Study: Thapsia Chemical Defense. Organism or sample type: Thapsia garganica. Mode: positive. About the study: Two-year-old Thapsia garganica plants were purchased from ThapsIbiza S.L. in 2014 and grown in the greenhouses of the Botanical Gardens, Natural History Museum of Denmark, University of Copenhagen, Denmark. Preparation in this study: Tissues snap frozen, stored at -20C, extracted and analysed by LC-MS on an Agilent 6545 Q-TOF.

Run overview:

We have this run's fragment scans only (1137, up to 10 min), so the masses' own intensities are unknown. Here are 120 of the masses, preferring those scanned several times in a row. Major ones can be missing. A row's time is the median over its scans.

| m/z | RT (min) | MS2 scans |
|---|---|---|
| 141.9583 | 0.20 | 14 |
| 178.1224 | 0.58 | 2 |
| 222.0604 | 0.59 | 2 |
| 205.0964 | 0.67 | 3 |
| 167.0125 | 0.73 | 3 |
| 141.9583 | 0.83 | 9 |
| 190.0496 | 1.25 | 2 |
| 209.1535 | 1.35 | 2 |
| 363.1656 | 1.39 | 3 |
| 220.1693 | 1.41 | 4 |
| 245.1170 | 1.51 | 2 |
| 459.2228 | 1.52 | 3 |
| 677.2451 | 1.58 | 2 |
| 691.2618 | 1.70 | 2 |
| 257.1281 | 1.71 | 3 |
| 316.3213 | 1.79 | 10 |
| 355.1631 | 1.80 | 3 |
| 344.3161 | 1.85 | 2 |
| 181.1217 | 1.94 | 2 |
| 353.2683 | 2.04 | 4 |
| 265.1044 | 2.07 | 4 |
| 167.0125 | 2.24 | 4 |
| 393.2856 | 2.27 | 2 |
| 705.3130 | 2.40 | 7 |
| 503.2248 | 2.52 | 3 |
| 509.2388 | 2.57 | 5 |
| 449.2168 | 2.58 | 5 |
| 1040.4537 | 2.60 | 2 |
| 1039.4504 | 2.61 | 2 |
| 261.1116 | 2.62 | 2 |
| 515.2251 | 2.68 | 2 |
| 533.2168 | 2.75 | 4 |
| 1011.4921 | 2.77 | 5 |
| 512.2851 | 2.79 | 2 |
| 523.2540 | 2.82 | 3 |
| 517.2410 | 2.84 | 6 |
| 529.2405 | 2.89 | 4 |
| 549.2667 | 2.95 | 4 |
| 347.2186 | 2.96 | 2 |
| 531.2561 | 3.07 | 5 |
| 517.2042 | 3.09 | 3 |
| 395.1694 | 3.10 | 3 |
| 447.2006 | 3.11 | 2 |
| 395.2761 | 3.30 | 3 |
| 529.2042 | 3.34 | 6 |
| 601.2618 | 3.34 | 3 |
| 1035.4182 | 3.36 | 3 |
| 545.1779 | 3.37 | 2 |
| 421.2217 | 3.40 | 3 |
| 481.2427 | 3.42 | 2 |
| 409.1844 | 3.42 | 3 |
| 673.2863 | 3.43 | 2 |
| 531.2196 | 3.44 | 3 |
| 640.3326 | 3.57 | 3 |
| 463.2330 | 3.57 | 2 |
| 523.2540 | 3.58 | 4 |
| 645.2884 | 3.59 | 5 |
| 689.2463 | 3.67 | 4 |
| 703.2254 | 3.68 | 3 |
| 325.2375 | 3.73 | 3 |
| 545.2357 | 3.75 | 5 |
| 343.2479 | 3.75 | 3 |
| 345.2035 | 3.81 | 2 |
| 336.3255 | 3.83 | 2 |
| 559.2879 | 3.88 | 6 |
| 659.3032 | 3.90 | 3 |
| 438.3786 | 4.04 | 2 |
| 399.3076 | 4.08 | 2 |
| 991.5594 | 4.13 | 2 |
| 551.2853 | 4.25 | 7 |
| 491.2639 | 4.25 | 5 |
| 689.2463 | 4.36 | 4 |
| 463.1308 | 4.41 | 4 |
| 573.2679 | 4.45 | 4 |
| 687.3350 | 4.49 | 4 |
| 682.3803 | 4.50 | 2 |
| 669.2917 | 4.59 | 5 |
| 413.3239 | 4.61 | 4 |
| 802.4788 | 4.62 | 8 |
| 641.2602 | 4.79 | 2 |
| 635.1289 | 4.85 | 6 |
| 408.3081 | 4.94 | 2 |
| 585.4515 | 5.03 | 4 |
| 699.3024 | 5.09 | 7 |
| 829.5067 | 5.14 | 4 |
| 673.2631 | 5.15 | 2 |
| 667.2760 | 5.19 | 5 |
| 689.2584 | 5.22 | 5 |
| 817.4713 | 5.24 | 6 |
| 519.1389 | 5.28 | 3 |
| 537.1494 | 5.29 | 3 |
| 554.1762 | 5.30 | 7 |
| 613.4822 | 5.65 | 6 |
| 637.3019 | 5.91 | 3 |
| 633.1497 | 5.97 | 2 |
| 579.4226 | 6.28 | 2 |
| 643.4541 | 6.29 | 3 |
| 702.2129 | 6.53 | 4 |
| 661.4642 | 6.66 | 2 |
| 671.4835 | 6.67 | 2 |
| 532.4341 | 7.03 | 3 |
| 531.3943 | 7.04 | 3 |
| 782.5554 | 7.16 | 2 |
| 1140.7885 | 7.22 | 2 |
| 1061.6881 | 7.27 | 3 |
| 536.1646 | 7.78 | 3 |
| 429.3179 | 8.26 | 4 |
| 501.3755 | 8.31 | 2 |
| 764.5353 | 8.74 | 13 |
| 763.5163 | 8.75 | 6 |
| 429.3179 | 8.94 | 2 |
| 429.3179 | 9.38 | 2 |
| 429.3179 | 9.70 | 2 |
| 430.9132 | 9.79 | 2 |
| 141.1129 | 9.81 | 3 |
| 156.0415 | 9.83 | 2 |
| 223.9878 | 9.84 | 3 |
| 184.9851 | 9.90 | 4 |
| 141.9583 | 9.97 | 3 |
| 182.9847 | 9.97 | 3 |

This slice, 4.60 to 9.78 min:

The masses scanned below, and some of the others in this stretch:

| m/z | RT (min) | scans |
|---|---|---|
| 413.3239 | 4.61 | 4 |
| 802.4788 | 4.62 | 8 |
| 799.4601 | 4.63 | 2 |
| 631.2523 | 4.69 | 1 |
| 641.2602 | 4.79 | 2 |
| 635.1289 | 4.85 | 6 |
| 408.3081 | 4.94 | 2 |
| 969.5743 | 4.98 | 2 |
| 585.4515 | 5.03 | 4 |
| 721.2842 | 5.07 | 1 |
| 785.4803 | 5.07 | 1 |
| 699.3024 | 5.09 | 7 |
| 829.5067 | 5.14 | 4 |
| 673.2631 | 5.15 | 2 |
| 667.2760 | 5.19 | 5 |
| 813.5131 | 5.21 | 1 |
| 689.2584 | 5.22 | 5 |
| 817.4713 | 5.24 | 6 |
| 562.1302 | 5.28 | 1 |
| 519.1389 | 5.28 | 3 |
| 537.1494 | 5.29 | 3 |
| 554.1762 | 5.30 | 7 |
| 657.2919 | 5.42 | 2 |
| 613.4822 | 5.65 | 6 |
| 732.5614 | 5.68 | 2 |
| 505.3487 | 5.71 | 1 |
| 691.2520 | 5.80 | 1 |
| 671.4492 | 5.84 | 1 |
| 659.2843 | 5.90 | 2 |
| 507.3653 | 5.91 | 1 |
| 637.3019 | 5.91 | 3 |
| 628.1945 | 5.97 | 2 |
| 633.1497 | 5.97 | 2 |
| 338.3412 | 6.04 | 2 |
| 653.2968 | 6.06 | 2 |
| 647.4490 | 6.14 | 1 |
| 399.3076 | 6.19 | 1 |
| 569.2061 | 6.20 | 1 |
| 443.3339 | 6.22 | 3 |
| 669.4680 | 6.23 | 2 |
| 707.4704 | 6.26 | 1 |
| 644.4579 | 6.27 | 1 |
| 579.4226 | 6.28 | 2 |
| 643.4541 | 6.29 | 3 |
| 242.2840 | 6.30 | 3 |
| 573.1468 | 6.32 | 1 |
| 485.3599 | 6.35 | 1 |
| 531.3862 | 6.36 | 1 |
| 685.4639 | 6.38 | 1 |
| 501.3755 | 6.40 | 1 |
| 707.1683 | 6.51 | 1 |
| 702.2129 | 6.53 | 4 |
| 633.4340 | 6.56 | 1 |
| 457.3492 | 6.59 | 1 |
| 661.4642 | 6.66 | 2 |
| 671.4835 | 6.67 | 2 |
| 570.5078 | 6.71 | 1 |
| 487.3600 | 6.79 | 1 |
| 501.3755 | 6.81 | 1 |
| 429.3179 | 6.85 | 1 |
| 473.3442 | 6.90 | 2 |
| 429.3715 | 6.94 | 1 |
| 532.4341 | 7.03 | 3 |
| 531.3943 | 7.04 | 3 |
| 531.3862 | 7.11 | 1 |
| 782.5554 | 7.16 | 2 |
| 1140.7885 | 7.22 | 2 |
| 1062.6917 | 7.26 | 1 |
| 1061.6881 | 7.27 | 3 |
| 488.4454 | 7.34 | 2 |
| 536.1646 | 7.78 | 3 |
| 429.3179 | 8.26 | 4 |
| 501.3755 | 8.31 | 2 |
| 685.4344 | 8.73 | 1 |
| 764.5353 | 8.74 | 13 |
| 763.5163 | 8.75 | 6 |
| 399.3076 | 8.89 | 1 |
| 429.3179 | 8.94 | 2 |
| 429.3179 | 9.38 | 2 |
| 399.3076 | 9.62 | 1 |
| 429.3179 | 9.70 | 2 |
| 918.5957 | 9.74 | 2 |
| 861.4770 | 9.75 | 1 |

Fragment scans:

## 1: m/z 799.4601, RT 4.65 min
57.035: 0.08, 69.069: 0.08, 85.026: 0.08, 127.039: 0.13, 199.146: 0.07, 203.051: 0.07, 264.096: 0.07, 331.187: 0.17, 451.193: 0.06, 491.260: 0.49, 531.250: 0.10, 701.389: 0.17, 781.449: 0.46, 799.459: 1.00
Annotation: C43H68NaO12+; most likely C43H68O12 as [M+Na]+. No structure assigned. This scan alone may not settle the call. Estimated probability 0.86.
Annotated peaks: m/z 69.069 C5H9+; m/z 85.026 C2H6NaO2+; m/z 127.039 C6H7O3+; m/z 203.051 C6H12NaO6+; m/z 264.096 C12H17NaO5+•; m/z 781.449 C43H66NaO11+ (loss of H2O); m/z 799.459 C43H68NaO12+ (precursor)

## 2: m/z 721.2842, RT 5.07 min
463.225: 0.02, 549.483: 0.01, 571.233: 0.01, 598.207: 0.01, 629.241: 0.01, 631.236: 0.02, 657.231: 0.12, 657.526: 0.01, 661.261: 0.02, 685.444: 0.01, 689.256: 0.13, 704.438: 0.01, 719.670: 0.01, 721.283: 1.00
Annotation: C38H42N4NaO9+; most likely C38H42N4O9 as [M+Na]+. No structure assigned. This ion alone may not settle the call. Estimated probability 0.90.
Annotated peaks: m/z 661.261 C36H38N4NaO7+ (loss of C2H4O2); m/z 689.256 C37H38N4NaO8+ (loss of CH4O); m/z 721.283 C38H42N4NaO9+ (precursor)

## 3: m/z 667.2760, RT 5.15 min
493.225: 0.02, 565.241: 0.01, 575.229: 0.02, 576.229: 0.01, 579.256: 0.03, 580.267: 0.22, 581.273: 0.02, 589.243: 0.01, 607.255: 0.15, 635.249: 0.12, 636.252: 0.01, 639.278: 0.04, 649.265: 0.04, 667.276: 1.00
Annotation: C37H39N4O8+; most likely C37H38N4O8 as [M+H]+. No structure assigned. Estimated probability 0.97. Class: Tetrapyrroles and derivatives.
Annotated peaks: m/z 565.241 C33H33N4O5+ (loss of C4H6O3); m/z 575.229 C34H31N4O5+ (loss of C3H8O3); m/z 576.229 C31H34N3O8+ (loss of C6H5N); m/z 579.256 C34H35N4O5+ (loss of C3H4O3); m/z 589.243 C35H33N4O5+ (loss of C2H6O3); m/z 607.255 C35H35N4O6+ (loss of C2H4O2); m/z 635.249 C36H35N4O7+ (loss of CH4O); m/z 639.278 C36H39N4O7+ (loss of CO); m/z 649.265 C37H37N4O7+ (loss of H2O); m/z 667.276 C37H39N4O8+ (precursor)

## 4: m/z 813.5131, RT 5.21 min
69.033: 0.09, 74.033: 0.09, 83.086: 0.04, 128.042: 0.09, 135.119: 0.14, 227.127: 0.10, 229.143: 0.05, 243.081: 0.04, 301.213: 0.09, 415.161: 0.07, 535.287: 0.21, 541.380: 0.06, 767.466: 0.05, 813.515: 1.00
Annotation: Neutral losses: C2H6O to 767.466. Low-mass fragments fit 83.086 C6H11+. Formula: undetermined. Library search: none.

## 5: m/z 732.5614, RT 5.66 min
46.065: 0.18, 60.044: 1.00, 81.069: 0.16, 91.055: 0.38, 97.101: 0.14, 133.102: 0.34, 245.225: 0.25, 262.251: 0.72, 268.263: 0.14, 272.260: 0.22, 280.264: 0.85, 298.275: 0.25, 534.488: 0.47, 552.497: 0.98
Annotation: C40H78NO10+; most likely C40H77NO10 as [M+H]+. No structure assigned. Estimated probability 0.94. Class: Sphingolipids.
Annotated peaks: m/z 46.065 C2H8N+; m/z 60.044 C2H6NO+; m/z 81.069 C6H9+; m/z 91.055 C7H7+; m/z 97.101 C7H13+; m/z 133.102 C10H13+; m/z 245.225 C18H29+; m/z 262.251 C18H32N+; m/z 268.263 C17H34NO+; m/z 272.260 C16H34NO2+; m/z 280.264 C18H34NO+; m/z 298.275 C18H36NO2+; m/z 534.488 C34H64NO3+ (loss of C6H14O7); m/z 552.497 C34H66NO4+ (loss of C6H12O6)

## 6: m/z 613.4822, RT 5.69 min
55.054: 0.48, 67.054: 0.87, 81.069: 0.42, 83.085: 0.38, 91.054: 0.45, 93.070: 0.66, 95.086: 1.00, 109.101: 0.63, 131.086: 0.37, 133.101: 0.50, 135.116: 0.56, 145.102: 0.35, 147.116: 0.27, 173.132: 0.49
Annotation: The ion is C39H65O5+. Estimated probability 0.98.
Annotated peaks: m/z 55.054 C4H7+; m/z 67.054 C5H7+; m/z 81.069 C6H9+; m/z 83.085 C6H11+; m/z 91.054 C7H7+; m/z 93.070 C7H9+; m/z 95.086 C7H11+; m/z 109.101 C8H13+; m/z 131.086 C10H11+; m/z 133.101 C10H13+; m/z 135.116 C10H15+; m/z 145.102 C11H13+; m/z 147.116 C11H15+; m/z 173.132 C13H17+

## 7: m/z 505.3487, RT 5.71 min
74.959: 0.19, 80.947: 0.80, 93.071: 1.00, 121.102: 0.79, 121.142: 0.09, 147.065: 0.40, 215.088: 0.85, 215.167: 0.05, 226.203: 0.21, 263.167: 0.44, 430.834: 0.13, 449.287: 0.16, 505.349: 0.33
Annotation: Tentative composition C30H49O6+. This scan alone may not settle the call.

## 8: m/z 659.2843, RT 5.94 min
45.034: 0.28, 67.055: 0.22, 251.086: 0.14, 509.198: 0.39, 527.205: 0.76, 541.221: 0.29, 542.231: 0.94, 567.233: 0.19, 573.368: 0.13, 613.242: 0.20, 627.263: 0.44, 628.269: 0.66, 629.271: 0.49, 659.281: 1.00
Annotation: Tentative composition C37H40N4NaO6+. Estimated probability 0.72.
Candidates for C37H40N4O6 [M+Na]+, with the chance of each: C=CC1=C(C)C2=CC3=NC(=C(CC(=O)OC)C4=NC(=CC5=NC(=CC1=N2)C(C)=C5CC)C(C)=C4C(=O)OC)C(CCC(=O)OC)C3C 19%; C=Cc1c2[nH]c(c1C)C=C1NC(=C3c4[nH]c(c(C)c4C(=O)C3C(=O)OC)C=c3[nH]c(c(C=O)c3CC)=C2)C(CCC(=O)OCC)C1C 19%; not listed 62%
Annotated peaks: m/z 45.034 C2H5O+; m/z 67.055 C5H7+; m/z 251.086 C20H11+; m/z 567.233 C34H32N4NaO3+ (loss of C3H8O3); m/z 613.242 C35H34N4NaO5+ (loss of C2H6O); m/z 629.271 C36H38N4NaO5+ (loss of CH2O); m/z 659.281 C37H40N4NaO6+ (precursor)

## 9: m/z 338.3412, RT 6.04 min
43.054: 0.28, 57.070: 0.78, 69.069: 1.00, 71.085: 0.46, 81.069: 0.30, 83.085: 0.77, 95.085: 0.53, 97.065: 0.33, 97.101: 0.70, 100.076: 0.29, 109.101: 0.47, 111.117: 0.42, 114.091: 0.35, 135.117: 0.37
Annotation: [M+H]+ of FA 22:1 amide, C22H43NO; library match, given at the level the spectrum supports.
Annotated peaks: m/z 57.070 C4H9+; m/z 69.069 C5H9+; m/z 71.085 C5H11+; m/z 81.069 C6H9+; m/z 83.085 C6H11+; m/z 95.085 C7H11+; m/z 97.065 C6H9O+; m/z 97.101 C7H13+; m/z 100.076 C5H10NO+; m/z 109.101 C8H13+; m/z 111.117 C8H15+; m/z 114.091 C6H12NO+; m/z 135.117 C10H15+

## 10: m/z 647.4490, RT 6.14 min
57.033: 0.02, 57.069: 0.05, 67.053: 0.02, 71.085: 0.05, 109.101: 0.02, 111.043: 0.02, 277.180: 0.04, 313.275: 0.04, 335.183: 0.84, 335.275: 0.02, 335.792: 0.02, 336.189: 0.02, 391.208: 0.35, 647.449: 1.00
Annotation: C36H64NaO8+; most likely C36H64O8 as [M+Na]+. No structure assigned. Estimated probability 0.76.
Annotated peaks: m/z 57.069 C4H9+; m/z 71.085 C5H11+; m/z 277.180 C17H25O3+; m/z 313.275 C19H37O3+; m/z 391.208 C20H32NaO6+; m/z 647.449 C36H64NaO8+ (precursor)

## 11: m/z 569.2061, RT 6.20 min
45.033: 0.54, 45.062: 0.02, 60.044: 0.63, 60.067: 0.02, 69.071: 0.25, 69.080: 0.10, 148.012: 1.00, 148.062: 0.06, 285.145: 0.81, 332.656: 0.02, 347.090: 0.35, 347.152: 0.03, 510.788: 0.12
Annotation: Tentatively CCC(=O)c1ccc(Cl)cc1-c1cc(=O)n(C(CCOC(C)(C)C)C(=O)Nc2ccc(C(=O)O)cc2)cc1OC (C30H33ClN2O7, [M+H]+). This scan alone may not settle the call. Estimated probability 0.64.
Candidates for C30H33ClN2O7 [M+H]+, with the chance of each: CCC(=O)c1ccc(Cl)cc1-c1cc(=O)n(C(CCOC(C)(C)C)C(=O)Nc2ccc(C(=O)O)cc2)cc1OC 64%; not listed 36%
Annotated peaks: m/z 45.033 C2H5O+; m/z 60.044 C2H6NO+; m/z 69.071 C5H9+

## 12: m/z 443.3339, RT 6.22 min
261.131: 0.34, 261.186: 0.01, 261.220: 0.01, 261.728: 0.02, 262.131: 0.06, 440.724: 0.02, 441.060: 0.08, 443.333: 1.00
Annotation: Tentative composition C23H48NaO6+. This scan alone may not settle the call. Estimated probability 0.71.
Candidates for C23H48O6 [M+Na]+, with the chance of each: 2-[2-[2-[2-(2-tridecoxyethoxy)ethoxy]ethoxy]ethoxy]ethanol, CCCCCCCCCCCCCOCCOCCOCCOCCOCCO 17%; CC(C)CCCCCCCCCCOCCOCCOCCOCCOCCO 3%; not listed 80%
Annotated peaks: m/z 261.131 C10H22NaO6+ (loss of C13H26); m/z 443.333 C23H48NaO6+ (precursor)

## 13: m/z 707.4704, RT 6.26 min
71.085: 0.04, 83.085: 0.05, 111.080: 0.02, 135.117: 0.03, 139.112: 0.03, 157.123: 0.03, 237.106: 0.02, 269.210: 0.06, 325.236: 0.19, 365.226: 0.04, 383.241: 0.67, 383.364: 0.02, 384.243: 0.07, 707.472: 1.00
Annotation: Tentative composition C38H68NaO10+. This ion alone may not settle the call. Estimated probability 0.69.
Annotated peaks: m/z 71.085 C5H11+; m/z 83.085 C6H11+; m/z 269.210 C16H29O3+; m/z 365.226 C28H29+; m/z 707.472 C38H68NaO10+ (precursor)

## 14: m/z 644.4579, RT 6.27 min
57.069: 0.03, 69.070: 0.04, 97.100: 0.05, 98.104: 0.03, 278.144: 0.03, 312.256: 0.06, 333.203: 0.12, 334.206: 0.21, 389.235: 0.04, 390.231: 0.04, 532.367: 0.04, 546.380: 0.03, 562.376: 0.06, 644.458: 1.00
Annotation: Low-mass fragments fit 97.100 C7H13+, 69.070 C5H9+, 57.069 C4H9+. Formula: undetermined. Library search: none.

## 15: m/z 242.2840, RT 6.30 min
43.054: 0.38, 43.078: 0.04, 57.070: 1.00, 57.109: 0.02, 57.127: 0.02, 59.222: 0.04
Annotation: The ion is C16H36N+. Estimated probability 1.00. Class: Organonitrogen compounds.
Annotated peaks: m/z 43.054 C3H7+ (loss of C13H29N); m/z 57.070 C4H9+ (loss of C12H27N)

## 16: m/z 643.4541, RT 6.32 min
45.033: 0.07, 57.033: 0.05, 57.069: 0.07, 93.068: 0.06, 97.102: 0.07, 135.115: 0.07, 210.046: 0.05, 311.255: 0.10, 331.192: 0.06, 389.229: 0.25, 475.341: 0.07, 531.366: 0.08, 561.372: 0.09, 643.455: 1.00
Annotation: Low-mass fragments fit 97.102 C7H13+, 57.069 C4H9+, 57.033 C3H5O+, 45.033 C2H5O+. Tentative formulas, best first: C37H64NaO7+ 0.30. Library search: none.

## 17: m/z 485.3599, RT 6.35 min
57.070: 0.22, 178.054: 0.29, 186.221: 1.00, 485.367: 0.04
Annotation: Tentative composition C29H50NaO4+. This ion alone may not settle the call. Some main peaks are unassigned, so the spectrum may be mixed.

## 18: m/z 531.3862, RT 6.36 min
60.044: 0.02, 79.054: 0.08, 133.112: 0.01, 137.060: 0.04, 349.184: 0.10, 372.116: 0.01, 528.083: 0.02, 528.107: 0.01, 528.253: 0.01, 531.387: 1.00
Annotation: Low-mass fragments fit 79.054 C6H7+, 60.044 C2H6NO+. Formula: undetermined. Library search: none.

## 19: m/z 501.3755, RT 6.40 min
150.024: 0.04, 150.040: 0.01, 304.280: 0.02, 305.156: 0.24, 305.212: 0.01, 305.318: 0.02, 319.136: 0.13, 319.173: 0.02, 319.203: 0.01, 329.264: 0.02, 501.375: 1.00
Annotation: Tentative composition C26H54NaO7+. Estimated probability 0.62.
Candidates for C26H54O7 [M+Na]+, with the chance of each: 3,6,9,12,15,18-Hexaoxadotriacontan-1-ol, CCCCCCCCCCCCCCOCCOCCOCCOCCOCCOCCO 46%; not listed 54%
Annotated peaks: m/z 305.156 C12H26NaO7+ (loss of C14H28); m/z 319.173 C13H28NaO7+ (loss of C13H26); m/z 501.375 C26H54NaO7+ (precursor)

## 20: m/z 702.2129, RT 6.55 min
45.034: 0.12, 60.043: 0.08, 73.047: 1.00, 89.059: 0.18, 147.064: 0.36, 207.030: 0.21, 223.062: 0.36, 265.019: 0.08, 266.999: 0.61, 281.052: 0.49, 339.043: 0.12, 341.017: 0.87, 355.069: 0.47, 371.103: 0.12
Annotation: Low-mass fragments fit 89.059 C4H9O2+, 60.043 C2H6NO+, 45.034 C2H5O+. Formula: undetermined. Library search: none.

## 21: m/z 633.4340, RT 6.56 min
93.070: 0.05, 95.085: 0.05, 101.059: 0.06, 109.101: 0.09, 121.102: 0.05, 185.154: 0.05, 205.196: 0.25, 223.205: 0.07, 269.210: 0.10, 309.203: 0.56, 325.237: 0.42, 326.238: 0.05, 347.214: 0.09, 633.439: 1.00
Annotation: Low-mass fragments fit 121.102 C9H13+, 109.101 C8H13+, 95.085 C7H11+, 93.070 C7H9+. Formula: undetermined. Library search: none.

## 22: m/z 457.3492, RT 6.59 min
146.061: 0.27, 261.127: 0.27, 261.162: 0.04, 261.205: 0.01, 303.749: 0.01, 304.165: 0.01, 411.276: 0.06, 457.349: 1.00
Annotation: Tentative composition C24H50NaO6+. This scan alone may not settle the call.

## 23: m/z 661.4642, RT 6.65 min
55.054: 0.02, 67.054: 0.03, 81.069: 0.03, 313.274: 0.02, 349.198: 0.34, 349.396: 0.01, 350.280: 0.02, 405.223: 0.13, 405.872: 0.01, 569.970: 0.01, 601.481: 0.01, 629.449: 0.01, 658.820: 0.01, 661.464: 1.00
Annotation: C37H66NaO8+; most likely C37H66O8 as [M+Na]+. No structure assigned. Estimated probability 0.94.
Candidates for C37H66O8 [M+Na]+, with the chance of each: CCCCCCCCCCCCCCCC(=O)OCC(O)COC(=O)CC=CCC1C(O)CC(O)C1C=CC(O)CCCCC 13%; CCCCCC(O)C=CC1C(O)CC(O)C1CC=CCC(=O)OCC(O)COC(=O)CCCCCCCCCCCCC(C)C 6%; CCCCCCCCCCCCCCCC(=O)OC(CO)COC(=O)CC=CCC1C(O)CC(O)C1C=CC(O)CCCCC 4%; CCCCCCCCCCCCCCCC(=O)OCC(CO)OC(=O)CC=CCC1C(O)CC(O)C1C=CC(O)CCCCC 3%; not listed 74%
Annotated peaks: m/z 55.054 C4H7+; m/z 67.054 C5H7+; m/z 81.069 C6H9+; m/z 313.274 C19H37O3+; m/z 405.223 C21H34NaO6+; m/z 661.464 C37H66NaO8+ (precursor)

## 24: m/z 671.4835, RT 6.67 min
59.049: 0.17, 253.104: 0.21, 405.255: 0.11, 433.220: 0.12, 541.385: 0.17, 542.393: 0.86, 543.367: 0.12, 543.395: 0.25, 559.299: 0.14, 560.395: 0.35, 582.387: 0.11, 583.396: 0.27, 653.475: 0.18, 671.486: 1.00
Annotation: Neutral losses: H2O to 653.475. Low-mass fragments fit 59.049 C3H7O+. Formula: undetermined. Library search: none.

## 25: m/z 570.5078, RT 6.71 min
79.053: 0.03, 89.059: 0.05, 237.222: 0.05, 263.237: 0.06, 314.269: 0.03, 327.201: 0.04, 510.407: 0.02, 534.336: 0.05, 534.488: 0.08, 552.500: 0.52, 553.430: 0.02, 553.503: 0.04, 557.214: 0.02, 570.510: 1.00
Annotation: Tentatively the lipid Cer 34:1;O4 (C34H67NO5, [M+H]+). Estimated probability 0.60.
Annotated peaks: m/z 237.222 C16H29O+; m/z 263.237 C18H31O+; m/z 314.269 C18H36NO3+; m/z 534.488 C34H64NO3+ (loss of 2 H2O); m/z 552.500 C34H66NO4+ (loss of H2O); m/z 570.510 C34H68NO5+ (precursor)

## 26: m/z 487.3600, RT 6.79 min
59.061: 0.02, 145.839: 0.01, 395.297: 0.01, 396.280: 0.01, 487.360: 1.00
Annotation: Tentative composition C25H52NaO7+. This scan alone may not settle the call.

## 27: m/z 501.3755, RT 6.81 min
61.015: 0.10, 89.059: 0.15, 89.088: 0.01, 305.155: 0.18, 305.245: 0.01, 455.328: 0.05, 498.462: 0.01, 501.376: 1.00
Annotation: Tentative composition C26H54NaO7+. Estimated probability 0.51.
Candidates for C26H54O7 [M+Na]+, with the chance of each: 3,6,9,12,15,18-Hexaoxadotriacontan-1-ol, CCCCCCCCCCCCCCOCCOCCOCCOCCOCCOCCO 46%; not listed 54%
Annotated peaks: m/z 305.155 C12H26NaO7+ (loss of C14H28); m/z 501.376 C26H54NaO7+ (precursor)

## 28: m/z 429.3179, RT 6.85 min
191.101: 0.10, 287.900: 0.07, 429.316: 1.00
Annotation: Tentative composition C22H46NaO6+. This scan alone may not settle the call.

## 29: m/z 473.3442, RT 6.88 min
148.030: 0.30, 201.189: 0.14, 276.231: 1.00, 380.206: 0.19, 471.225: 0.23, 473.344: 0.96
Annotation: Tentative composition C24H50NaO7+. This scan alone may not settle the call.

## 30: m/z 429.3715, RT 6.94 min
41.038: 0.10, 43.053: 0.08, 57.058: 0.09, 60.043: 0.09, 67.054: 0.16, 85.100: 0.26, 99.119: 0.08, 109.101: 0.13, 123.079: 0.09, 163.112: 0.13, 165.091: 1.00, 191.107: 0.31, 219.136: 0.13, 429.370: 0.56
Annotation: C29H49O2+; most likely C29H48O2 as [M+H]+. No structure assigned. Estimated probability 0.84.
Candidates for C29H48O2 [M+H]+, with the chance of each: CC(=CCCC(C)CCCC1(C)CCc2c(C)c(O)c(C)c(C)c2O1)CCCC(C)C 27%; not listed 73%
Annotated peaks: m/z 41.038 C3H5+; m/z 43.053 C3H7+; m/z 67.054 C5H7+; m/z 85.100 C6H13+; m/z 109.101 C8H13+; m/z 123.079 C8H11O+; m/z 163.112 C11H15O+; m/z 165.091 C10H13O2+; m/z 191.107 C12H15O2+; m/z 219.136 C14H19O2+; m/z 429.370 C29H49O2+ (precursor)

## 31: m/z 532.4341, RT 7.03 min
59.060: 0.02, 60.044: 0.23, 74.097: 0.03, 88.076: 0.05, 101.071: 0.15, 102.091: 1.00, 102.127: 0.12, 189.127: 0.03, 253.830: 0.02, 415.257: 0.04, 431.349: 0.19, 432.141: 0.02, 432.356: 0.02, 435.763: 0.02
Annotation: Low-mass fragments fit 102.127 C6H16N+, 101.071 C4H9N2O+, 88.076 C4H10NO+, 60.044 C2H6NO+. Formula: undetermined. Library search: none.

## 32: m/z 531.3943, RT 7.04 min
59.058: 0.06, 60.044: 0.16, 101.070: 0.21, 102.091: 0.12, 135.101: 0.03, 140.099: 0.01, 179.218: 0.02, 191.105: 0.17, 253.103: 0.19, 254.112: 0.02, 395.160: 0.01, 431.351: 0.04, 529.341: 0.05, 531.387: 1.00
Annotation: Low-mass fragments fit 135.101 C6H15O3+, 101.070 C4H9N2O+, 60.044 C2H6NO+. Formula: undetermined. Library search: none.

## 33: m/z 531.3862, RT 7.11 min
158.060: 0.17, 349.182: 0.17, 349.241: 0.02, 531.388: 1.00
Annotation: Tentative composition C27H56NaO8+. This ion alone may not settle the call.

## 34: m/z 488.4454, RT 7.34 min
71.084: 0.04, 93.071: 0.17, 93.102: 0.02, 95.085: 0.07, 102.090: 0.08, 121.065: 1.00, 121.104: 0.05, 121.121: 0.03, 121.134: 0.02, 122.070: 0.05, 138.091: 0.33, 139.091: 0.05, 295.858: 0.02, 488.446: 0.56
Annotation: The ion is C32H58NO2+. Estimated probability 1.00. Class: Phenols.
Annotated peaks: m/z 93.071 C7H9+; m/z 95.085 C7H11+; m/z 121.065 C8H9O+; m/z 138.091 C8H12NO+; m/z 488.446 C32H58NO2+ (precursor)

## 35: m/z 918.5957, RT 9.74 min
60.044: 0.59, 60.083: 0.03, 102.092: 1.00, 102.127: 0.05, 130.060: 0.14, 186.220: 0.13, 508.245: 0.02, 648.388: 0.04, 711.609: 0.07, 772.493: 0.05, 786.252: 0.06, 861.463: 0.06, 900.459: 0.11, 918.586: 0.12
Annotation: Low-mass fragments fit 102.127 C6H16N+, 102.092 C5H12NO+, 60.044 C2H6NO+. Formula: undetermined. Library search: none.

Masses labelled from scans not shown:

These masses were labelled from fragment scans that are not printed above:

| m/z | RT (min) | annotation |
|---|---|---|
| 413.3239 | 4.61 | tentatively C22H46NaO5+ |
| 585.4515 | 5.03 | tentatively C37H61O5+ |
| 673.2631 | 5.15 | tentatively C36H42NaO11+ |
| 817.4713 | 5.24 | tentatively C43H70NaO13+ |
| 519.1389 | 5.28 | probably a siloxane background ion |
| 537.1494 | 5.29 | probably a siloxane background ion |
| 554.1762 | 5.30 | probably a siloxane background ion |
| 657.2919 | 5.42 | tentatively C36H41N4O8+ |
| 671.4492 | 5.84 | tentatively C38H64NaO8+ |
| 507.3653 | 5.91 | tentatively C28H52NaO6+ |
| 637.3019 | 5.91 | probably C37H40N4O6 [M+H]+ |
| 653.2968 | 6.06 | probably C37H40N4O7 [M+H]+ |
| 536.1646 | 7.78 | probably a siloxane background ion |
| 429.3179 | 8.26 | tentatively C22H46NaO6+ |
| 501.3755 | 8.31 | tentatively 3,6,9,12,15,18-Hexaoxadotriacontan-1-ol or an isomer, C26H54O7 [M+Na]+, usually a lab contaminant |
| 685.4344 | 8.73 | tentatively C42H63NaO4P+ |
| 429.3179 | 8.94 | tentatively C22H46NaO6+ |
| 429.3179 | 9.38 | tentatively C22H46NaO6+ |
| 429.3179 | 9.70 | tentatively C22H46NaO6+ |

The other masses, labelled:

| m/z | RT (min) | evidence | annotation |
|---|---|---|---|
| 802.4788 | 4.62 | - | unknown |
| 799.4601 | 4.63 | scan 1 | probably C43H68O12 [M+Na]+ |
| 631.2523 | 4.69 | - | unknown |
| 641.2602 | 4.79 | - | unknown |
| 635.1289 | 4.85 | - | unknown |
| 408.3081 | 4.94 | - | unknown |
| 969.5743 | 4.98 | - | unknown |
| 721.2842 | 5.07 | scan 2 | probably C38H42N4O9 [M+Na]+ |
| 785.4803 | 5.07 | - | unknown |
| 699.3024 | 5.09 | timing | probably [M+H]+ of the molecule that gives 721.2842 (C38H42N4O9) |
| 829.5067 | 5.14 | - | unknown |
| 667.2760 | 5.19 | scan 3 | probably C37H38N4O8 [M+H]+ |
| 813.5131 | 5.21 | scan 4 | unknown |
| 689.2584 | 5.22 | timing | probably [M+Na]+ of the molecule that gives 667.2760 (C37H38N4O8) |
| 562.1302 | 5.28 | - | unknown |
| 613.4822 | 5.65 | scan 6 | C39H65O5+ |
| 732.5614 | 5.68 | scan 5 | probably C40H77NO10 [M+H]+ |
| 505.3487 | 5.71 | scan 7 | tentatively C30H49O6+ |
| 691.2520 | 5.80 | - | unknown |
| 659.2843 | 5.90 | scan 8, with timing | probably [M+Na]+ of the molecule that gives 637.3019 (C37H40N4O6) |
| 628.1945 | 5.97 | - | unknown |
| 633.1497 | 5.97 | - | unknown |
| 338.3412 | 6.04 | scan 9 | putatively FA 22:1 amide, C22H43NO [M+H]+, usually a lab contaminant |
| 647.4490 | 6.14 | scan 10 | probably C36H64O8 [M+Na]+ |
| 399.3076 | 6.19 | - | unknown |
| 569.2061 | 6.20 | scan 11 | tentatively CCC(=O)c1ccc(Cl)cc1-c1cc(=O)n(C(CCOC(C)(C)C)C(=O)Nc2ccc(C(=O)O)cc2)cc1OC, C30H33ClN2O7 [M+H]+ |
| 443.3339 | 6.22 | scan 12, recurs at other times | tentatively C23H48NaO6+ (perhaps background, or a peak's tail) |
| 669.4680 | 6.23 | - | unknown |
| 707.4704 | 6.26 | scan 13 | tentatively C38H68NaO10+ |
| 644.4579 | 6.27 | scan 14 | unknown |
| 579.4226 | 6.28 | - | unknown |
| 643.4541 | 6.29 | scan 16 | unknown |
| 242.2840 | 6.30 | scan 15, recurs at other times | C16H36N+ (perhaps background, or a peak's tail) |
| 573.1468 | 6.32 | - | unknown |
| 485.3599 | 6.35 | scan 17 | tentatively C29H50NaO4+ (the spectrum may be mixed) |
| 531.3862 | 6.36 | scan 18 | unknown |
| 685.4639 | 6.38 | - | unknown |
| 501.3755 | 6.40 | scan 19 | tentatively C26H54NaO7+ |
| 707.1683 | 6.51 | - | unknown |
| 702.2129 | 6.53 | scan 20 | unknown |
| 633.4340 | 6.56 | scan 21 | unknown |
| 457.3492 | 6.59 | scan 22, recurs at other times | tentatively C24H50NaO6+ (perhaps background, or a peak's tail) |
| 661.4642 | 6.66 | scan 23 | probably C37H66O8 [M+Na]+ |
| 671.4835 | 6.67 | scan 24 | unknown |
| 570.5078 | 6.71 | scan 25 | tentatively Cer 34:1;O4, C34H67NO5 [M+H]+ |
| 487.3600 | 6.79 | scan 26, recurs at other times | tentatively C25H52NaO7+ (perhaps background, or a peak's tail) |
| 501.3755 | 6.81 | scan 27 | tentatively C26H54NaO7+ |
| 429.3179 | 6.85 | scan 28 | tentatively C22H46NaO6+ |
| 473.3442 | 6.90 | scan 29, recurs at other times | tentatively C24H50NaO7+ (perhaps background, or a peak's tail) |
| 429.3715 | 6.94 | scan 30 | probably C29H48O2 [M+H]+ |
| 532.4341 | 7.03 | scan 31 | unknown |
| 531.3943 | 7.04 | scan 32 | unknown |
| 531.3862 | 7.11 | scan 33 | tentatively C27H56NaO8+ |
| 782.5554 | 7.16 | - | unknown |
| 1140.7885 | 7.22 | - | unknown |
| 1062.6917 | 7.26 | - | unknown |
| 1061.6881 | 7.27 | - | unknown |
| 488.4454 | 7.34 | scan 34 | C32H58NO2+ |
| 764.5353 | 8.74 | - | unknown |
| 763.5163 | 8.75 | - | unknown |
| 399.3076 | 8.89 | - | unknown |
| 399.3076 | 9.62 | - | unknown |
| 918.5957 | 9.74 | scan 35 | unknown |
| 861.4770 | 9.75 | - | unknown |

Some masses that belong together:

- At 5.07 min, 2 masses probably come from one molecule, C38H42N4O9: 721.2842 [M+Na]+ and 699.3024 [M+H]+.
- At 5.19 min, 2 masses probably come from one molecule, C37H38N4O8: 667.2760 [M+H]+ and 689.2584 [M+Na]+.
- At 5.91 min, 2 masses probably come from one molecule, C37H40N4O6: 637.3019 [M+H]+ and 659.2843 [M+Na]+.